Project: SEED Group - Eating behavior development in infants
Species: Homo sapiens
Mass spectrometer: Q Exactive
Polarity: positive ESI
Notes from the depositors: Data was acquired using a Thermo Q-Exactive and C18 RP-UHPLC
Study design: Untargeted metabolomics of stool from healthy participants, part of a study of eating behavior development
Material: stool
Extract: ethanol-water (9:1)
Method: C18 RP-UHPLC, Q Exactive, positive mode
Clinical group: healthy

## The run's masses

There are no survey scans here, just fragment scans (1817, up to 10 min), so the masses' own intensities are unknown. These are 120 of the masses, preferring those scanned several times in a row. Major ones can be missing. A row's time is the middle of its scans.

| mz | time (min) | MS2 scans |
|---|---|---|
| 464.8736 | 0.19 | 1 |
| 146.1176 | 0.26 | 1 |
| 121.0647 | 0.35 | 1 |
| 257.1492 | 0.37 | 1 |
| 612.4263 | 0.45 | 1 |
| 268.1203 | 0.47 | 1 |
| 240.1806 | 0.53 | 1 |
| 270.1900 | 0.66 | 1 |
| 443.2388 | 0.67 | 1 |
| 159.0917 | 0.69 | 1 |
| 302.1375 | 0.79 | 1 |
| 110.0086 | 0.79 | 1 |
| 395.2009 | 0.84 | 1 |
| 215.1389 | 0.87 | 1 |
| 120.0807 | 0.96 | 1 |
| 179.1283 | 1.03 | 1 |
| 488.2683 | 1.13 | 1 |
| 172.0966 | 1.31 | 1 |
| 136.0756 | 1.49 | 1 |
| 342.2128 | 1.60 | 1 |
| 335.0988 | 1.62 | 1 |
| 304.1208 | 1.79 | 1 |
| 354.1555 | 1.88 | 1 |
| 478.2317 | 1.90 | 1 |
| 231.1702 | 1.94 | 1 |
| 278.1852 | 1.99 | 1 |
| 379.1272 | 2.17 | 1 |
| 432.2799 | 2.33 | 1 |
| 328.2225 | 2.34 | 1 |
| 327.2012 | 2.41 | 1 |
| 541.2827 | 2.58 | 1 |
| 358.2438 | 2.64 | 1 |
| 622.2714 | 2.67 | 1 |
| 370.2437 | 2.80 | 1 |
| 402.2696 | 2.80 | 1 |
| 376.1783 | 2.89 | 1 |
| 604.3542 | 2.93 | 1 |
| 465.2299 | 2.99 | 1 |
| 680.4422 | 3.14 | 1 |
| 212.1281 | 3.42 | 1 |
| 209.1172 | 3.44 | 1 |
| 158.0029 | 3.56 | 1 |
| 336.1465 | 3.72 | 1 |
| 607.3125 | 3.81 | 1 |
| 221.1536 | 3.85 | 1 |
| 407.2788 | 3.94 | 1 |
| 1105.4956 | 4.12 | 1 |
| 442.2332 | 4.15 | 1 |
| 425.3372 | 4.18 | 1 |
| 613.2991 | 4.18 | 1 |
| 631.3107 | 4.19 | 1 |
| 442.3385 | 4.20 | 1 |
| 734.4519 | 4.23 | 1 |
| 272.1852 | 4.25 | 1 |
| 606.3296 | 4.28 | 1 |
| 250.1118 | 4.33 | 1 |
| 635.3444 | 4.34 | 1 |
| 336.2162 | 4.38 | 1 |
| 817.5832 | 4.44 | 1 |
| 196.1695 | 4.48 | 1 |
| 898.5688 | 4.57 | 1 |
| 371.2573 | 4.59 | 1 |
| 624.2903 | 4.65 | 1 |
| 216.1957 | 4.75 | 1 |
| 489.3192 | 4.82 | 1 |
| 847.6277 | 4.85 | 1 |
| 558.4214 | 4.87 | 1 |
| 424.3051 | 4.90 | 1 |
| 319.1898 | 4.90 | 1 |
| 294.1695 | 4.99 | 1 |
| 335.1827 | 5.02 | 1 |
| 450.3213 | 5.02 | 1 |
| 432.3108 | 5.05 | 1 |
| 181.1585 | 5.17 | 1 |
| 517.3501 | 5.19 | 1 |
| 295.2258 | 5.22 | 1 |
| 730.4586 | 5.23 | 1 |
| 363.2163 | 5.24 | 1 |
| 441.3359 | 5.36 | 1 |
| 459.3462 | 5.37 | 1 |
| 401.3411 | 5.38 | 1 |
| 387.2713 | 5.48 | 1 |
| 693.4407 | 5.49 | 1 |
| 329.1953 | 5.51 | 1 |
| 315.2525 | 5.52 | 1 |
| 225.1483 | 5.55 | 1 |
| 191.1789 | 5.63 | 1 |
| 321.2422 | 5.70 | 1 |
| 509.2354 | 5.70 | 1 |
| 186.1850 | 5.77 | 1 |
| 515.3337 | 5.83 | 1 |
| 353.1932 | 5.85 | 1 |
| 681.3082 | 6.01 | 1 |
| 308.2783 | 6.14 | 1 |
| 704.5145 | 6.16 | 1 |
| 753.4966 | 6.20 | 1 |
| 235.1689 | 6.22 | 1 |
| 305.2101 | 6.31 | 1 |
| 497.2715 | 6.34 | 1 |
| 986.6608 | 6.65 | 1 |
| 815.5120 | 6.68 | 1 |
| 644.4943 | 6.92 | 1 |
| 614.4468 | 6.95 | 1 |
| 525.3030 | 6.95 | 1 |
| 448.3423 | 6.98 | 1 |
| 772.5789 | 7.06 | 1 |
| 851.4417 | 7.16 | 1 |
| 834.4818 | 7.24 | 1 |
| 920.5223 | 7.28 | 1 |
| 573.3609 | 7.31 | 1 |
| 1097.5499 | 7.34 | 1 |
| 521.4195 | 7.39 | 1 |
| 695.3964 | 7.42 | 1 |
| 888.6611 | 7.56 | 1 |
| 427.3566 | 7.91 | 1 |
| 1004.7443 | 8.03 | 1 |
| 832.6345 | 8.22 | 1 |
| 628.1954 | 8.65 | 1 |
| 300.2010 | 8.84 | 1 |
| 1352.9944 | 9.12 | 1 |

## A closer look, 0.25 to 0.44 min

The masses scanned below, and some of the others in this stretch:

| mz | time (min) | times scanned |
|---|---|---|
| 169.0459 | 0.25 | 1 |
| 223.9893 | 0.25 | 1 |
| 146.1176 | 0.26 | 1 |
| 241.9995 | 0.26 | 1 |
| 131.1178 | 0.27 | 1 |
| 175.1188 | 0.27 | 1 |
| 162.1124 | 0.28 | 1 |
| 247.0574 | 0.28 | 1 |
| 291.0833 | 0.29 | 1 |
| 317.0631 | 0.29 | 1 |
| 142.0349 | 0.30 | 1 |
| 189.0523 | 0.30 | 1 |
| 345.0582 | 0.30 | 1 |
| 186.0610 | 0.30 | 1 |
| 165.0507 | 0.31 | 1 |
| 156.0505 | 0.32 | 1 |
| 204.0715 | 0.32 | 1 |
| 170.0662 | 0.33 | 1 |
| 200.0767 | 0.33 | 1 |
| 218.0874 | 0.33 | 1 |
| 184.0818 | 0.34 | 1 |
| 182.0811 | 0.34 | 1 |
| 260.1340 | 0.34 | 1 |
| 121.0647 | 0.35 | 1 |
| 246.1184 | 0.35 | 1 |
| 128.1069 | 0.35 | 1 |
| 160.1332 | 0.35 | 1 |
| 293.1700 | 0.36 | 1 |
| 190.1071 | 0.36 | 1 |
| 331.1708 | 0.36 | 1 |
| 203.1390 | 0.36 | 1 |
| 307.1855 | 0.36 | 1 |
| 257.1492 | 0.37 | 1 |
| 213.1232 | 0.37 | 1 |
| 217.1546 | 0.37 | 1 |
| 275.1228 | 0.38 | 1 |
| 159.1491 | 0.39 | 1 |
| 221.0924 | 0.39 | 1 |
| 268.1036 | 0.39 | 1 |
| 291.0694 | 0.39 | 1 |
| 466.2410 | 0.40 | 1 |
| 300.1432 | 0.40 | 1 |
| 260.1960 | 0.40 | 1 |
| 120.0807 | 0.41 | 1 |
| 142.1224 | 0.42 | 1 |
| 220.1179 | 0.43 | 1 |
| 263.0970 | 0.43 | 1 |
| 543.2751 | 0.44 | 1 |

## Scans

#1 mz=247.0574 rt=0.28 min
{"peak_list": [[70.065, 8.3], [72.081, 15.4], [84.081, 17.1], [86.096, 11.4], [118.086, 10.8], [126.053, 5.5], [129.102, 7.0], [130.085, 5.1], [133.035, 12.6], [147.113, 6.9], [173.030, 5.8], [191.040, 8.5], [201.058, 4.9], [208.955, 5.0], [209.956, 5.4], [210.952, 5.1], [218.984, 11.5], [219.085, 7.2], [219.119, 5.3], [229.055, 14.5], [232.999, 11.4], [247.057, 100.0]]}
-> By mass alone: 118.086 C5H12NO2+, 86.096 C5H12N+, 84.081 C5H10N+, 72.081 C4H10N+, 70.065 C4H8N+. Commonly read as 86.096 (leucine or isoleucine immonium), 84.081 (lysine or pipecolate immonium), 70.065 (proline immonium), though other structures fit. No confident formula. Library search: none.

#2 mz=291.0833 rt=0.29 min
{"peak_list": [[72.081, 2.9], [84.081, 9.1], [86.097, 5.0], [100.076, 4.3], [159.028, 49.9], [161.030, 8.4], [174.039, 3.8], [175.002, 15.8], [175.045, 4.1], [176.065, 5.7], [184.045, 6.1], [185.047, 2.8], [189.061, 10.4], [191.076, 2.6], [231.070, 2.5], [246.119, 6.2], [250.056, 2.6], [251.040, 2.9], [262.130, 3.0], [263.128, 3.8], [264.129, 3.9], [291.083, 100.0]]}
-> By mass alone: 100.076 C5H10NO+, 86.097 C5H12N+, 84.081 C5H10N+, 72.081 C4H10N+. Commonly read as 84.081 (lysine or pipecolate immonium), though other structures fit. No confident formula. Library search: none.

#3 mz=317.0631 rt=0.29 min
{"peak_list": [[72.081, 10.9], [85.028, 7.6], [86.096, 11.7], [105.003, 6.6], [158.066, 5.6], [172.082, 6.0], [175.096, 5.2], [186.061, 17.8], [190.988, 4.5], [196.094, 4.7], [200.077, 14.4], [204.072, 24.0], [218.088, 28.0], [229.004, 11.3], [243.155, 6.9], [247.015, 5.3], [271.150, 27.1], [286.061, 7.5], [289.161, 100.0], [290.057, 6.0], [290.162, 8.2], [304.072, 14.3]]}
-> By mass alone: 86.096 C5H12N+, 85.028 C4H5O2+, 72.081 C4H10N+. No confident formula. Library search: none.

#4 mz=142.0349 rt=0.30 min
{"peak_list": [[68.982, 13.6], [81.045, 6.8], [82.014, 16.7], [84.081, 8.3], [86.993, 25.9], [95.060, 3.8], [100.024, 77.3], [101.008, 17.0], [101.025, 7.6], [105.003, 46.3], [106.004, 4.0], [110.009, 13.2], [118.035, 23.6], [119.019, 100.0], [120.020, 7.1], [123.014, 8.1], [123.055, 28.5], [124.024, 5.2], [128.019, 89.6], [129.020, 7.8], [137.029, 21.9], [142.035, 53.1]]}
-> Mass differences fit CH4O to 110.009, C2H2O to 100.024, C2H4O2 to 82.014. No confident formula. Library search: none.

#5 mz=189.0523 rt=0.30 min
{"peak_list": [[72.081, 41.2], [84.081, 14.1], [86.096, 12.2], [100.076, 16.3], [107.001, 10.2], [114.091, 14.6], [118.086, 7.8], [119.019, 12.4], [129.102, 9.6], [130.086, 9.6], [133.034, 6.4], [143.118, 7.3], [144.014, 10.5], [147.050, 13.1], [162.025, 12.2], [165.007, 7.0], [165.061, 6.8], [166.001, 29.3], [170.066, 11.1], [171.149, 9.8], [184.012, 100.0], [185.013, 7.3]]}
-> By mass alone: 100.076 C5H10NO+, 84.081 C5H10N+, 72.081 C4H10N+. No confident formula. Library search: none.

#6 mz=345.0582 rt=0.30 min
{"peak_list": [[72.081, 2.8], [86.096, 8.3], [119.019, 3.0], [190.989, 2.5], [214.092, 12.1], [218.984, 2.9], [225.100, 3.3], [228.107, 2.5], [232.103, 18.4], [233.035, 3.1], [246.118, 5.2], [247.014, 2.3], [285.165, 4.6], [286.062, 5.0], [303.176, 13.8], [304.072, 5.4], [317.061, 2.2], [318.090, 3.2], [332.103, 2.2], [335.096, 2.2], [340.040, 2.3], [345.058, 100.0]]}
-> By mass alone: 86.096 C5H12N+, 72.081 C4H10N+. Commonly read as 86.096 (leucine or isoleucine immonium), though other structures fit. No confident formula. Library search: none.

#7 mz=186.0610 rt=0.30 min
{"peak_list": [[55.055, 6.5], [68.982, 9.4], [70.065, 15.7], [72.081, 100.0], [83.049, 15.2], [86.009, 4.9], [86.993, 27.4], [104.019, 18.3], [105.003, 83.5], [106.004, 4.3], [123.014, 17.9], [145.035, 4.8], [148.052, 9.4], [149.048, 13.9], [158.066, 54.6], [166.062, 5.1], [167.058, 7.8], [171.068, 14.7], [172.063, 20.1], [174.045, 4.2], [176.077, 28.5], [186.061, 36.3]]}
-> Mass differences fit CO to 158.066. No confident formula. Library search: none.

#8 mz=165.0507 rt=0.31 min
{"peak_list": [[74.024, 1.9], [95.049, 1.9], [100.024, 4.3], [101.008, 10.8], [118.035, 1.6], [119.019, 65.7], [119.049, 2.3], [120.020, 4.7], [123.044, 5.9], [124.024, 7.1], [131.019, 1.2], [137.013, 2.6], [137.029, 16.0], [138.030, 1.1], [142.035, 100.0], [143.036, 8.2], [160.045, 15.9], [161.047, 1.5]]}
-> Likely magnesium adduct ion: MgC6H9N2O2+. (p = 0.94)

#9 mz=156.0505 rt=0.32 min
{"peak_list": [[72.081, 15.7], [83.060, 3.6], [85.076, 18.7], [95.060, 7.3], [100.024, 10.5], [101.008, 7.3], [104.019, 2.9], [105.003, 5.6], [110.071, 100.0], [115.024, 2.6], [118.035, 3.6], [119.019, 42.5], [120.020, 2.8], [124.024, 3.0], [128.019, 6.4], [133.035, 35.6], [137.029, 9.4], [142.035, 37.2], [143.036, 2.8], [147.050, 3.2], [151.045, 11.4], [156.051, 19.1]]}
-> Likely magnesium adduct ion: MgC5H10NO3+. (p = 0.67)

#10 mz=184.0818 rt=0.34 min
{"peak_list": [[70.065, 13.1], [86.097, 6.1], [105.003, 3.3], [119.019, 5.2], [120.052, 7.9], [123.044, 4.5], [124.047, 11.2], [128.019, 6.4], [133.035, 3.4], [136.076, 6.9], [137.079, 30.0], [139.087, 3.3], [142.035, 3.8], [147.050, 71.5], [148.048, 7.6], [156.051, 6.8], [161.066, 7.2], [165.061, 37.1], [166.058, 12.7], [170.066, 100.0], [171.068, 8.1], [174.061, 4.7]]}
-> No confident formula. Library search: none.

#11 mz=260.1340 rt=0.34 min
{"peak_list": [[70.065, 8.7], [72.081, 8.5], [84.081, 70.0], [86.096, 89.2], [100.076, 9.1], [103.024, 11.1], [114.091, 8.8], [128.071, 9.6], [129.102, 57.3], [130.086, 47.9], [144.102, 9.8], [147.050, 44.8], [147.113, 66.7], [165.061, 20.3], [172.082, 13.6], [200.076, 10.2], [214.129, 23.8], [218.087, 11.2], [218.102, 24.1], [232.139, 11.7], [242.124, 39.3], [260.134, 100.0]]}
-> Mass differences fit H2O to 242.124, CO to 232.139, C3H6 to 218.087, CH2O2 to 214.129. By mass alone: 147.113 C6H15N2O2+, 129.102 C6H13N2O+. No confident formula. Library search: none.

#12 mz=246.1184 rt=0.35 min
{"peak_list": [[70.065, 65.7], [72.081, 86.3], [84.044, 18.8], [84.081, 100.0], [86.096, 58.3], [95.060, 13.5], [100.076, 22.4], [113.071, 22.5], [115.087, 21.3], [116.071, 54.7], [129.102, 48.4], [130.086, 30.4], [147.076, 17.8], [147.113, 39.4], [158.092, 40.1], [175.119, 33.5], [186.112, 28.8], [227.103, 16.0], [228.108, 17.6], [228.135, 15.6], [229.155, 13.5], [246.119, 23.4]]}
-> Mass differences fit H2O to 228.108. By mass alone: 158.092 C6H12N3O2+, 147.113 C6H15N2O2+, 147.076 C5H11N2O3+, 115.087 C5H11N2O+, 113.071 C5H9N2O+. Candidate ion formulas, none certain: C8H16N5O4+, score 0.56. The first would be C8H15N5O4 as [M+H]+. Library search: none.

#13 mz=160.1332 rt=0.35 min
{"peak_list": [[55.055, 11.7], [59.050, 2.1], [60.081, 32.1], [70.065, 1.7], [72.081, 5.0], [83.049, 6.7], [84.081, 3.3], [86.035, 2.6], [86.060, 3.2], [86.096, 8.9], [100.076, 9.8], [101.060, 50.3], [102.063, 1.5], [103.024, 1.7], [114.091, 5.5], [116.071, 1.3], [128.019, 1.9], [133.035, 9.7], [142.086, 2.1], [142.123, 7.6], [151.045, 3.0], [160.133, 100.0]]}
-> Composition C8H18NO2+; not identified further. (p = 1.00) Class: Carboxylic acids and derivatives.

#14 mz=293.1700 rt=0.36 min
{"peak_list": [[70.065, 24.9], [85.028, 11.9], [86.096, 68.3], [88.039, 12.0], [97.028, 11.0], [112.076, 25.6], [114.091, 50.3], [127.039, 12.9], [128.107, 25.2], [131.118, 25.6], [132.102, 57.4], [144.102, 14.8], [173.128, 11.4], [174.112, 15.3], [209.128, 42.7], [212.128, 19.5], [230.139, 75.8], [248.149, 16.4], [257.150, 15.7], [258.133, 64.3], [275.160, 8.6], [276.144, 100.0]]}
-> Composition C12H25N2O6+; not identified further. (p = 0.99) Class: Carboxylic acids and derivatives.

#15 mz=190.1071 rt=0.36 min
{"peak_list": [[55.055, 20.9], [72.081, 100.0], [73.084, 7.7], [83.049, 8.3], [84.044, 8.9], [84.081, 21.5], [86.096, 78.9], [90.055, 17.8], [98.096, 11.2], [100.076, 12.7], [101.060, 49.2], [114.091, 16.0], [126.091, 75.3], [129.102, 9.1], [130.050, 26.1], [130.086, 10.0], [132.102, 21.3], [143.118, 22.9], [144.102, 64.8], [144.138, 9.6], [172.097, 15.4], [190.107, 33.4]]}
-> Composition C8H16NO4+; not identified further. (p = 1.00) Class: Carboxylic acids and derivatives.

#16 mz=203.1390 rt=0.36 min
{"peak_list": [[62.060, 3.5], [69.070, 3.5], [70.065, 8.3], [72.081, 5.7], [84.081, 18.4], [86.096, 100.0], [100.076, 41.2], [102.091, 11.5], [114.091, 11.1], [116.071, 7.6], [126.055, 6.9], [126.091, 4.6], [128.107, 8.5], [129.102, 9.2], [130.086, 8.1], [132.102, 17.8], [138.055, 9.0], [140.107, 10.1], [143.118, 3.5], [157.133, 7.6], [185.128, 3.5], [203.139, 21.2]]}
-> Ion C9H19N2O3+, likely [M+H]+ of C9H18N2O3; structure open. (p = 0.91)

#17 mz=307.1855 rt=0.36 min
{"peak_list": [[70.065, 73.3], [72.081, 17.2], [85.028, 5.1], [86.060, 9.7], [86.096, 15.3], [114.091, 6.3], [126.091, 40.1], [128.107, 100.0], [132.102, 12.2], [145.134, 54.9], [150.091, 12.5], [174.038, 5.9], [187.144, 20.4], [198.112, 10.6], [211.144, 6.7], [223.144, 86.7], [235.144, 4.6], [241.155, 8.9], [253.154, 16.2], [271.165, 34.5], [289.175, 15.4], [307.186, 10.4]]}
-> Ion C13H27N2O6+, likely [M+H]+ of C13H26N2O6; structure open. (p = 0.96). Class: Organooxygen compounds.
Ranked candidates for C13H26N2O6 [M+H]+: CC(=O)NCCCCCNCC(=O)C(O)C(O)C(O)CO (in silico), p=0.22; other, p=0.78

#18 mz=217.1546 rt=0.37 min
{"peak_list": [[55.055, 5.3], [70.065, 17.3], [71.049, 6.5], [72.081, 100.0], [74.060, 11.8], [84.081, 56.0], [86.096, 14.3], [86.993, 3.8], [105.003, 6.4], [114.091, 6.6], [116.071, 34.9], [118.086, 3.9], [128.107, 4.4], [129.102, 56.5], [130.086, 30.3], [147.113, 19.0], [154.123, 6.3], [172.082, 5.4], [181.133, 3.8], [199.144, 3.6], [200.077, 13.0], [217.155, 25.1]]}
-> Ion C10H21N2O3+, likely [M+H]+ of C10H20N2O3; structure open. (p = 0.94) Class: Carboxylic acids and derivatives.

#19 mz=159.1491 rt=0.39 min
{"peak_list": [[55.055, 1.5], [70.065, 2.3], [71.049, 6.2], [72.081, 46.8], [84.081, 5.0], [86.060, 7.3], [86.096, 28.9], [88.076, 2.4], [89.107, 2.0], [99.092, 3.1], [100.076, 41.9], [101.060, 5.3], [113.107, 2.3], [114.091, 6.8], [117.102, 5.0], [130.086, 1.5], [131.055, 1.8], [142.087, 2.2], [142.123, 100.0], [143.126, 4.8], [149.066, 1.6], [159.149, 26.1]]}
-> Ion C8H19N2O+, likely [M+H]+ of C8H18N2O; structure open. (p = 0.97). Class: Carboximidic acids and derivatives.
Ranked candidates for C8H18N2O [M+H]+: CCC=C(O)NCCCCN (in silico), p=0.12; other, p=0.88

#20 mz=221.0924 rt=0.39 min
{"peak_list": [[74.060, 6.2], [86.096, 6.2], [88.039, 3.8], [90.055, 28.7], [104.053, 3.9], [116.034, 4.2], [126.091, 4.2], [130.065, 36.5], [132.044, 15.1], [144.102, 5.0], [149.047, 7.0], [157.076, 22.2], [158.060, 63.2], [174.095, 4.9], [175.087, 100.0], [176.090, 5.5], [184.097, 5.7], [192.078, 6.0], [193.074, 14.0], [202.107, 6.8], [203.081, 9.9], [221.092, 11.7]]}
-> Ion C11H13N2O3+, likely [M+H]+ of C11H12N2O3; structure open. (p = 0.93).
Ranked candidates for C11H12N2O3 [M+H]+: Oxindolylalanine, NC(CC1C(=O)Nc2ccccc21)C(=O)O, p=0.52; 2-(3-amino-2-oxo-3,4-dihydro-1H-quinolin-4-yl)acetic acid, NC1C(=O)Nc2ccccc2C1CC(=O)O, p=0.04; other, p=0.44

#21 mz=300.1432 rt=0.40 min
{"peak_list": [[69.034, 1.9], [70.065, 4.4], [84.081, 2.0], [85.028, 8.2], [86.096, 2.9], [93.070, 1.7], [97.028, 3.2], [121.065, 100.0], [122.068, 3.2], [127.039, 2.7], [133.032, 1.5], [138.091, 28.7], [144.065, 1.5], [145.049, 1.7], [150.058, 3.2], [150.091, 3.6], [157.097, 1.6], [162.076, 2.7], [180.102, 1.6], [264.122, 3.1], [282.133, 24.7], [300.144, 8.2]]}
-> Ion C14H22NO6+, likely [M+H]+ of C14H21NO6; structure open. (p = 0.95).
Ranked candidates for C14H21NO6 [M+H]+: NCCc1ccc(OC2OC(CO)C(O)C(O)C2O)cc1 (in silico), p=0.15; other, p=0.85

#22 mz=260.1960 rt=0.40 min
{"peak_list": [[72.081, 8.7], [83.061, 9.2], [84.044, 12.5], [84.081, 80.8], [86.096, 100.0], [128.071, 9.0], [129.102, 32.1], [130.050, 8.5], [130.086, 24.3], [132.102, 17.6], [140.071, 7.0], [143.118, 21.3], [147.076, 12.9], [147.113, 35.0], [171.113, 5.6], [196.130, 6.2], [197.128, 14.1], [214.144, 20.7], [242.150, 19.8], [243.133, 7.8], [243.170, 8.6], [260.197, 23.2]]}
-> Ion C12H26N3O3+, likely [M+H]+ of C12H25N3O3; structure open. (p = 0.97). Class: Carboxylic acids and derivatives.
Ranked candidates for C12H25N3O3 [M+H]+: leucyllysine, CC(C)CC(N)C(=O)NC(CCCCN)C(=O)O, p=0.13; isoleucyl-lysine, CCC(C)C(N)C(=O)NC(CCCCN)C(=O)O, p=0.04; other, p=0.83

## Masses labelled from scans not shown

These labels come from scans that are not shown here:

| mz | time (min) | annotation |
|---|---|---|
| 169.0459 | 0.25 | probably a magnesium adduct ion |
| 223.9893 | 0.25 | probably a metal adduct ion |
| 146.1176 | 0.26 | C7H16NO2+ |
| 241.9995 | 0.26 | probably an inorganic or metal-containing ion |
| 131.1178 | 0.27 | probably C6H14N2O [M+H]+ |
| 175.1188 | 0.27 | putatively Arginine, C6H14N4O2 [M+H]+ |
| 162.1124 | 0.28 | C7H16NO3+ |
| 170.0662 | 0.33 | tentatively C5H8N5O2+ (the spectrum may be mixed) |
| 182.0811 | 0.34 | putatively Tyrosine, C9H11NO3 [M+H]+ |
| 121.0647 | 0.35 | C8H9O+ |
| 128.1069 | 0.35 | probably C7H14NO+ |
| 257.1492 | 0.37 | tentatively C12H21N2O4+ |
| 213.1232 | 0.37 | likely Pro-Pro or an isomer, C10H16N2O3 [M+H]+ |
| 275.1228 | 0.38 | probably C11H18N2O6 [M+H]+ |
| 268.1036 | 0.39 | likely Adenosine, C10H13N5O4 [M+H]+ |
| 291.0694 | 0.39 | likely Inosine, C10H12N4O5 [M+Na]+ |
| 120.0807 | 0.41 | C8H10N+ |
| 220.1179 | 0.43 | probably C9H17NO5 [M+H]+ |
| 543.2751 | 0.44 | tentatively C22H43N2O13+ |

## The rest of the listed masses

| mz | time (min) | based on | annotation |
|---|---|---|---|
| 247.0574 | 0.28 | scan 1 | unknown |
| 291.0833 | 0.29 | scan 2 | unknown |
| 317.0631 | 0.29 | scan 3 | unknown |
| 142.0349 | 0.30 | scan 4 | unknown |
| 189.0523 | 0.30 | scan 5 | unknown |
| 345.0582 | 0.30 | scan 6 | unknown |
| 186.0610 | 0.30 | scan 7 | unknown |
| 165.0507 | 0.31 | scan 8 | probably a magnesium adduct ion |
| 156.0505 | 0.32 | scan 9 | probably a magnesium adduct ion |
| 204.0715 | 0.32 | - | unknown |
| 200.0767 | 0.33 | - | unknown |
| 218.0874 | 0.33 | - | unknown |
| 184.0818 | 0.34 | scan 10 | unknown |
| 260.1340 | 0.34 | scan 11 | unknown |
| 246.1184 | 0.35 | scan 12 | unknown |
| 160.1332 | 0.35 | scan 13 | C8H18NO2+ |
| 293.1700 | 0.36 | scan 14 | C12H25N2O6+ |
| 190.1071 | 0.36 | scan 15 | C8H16NO4+ |
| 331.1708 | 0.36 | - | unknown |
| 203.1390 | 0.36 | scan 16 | probably C9H18N2O3 [M+H]+ |
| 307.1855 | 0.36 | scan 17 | probably C13H26N2O6 [M+H]+ |
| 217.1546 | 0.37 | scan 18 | probably C10H20N2O3 [M+H]+ |
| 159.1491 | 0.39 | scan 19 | probably C8H18N2O [M+H]+ |
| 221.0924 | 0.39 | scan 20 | probably C11H12N2O3 [M+H]+ |
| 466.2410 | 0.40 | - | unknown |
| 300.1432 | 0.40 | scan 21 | probably C14H21NO6 [M+H]+ |
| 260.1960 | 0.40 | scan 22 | probably C12H25N3O3 [M+H]+ |
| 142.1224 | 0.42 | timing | probably [M+H-NH3]+ of the molecule that gives 159.1491 (C8H18N2O) |
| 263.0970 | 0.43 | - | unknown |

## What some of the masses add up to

- At 0.39 min, 2 masses probably come from one molecule, C8H18N2O: 159.1491 [M+H]+ and 142.1224 [M+H-NH3]+.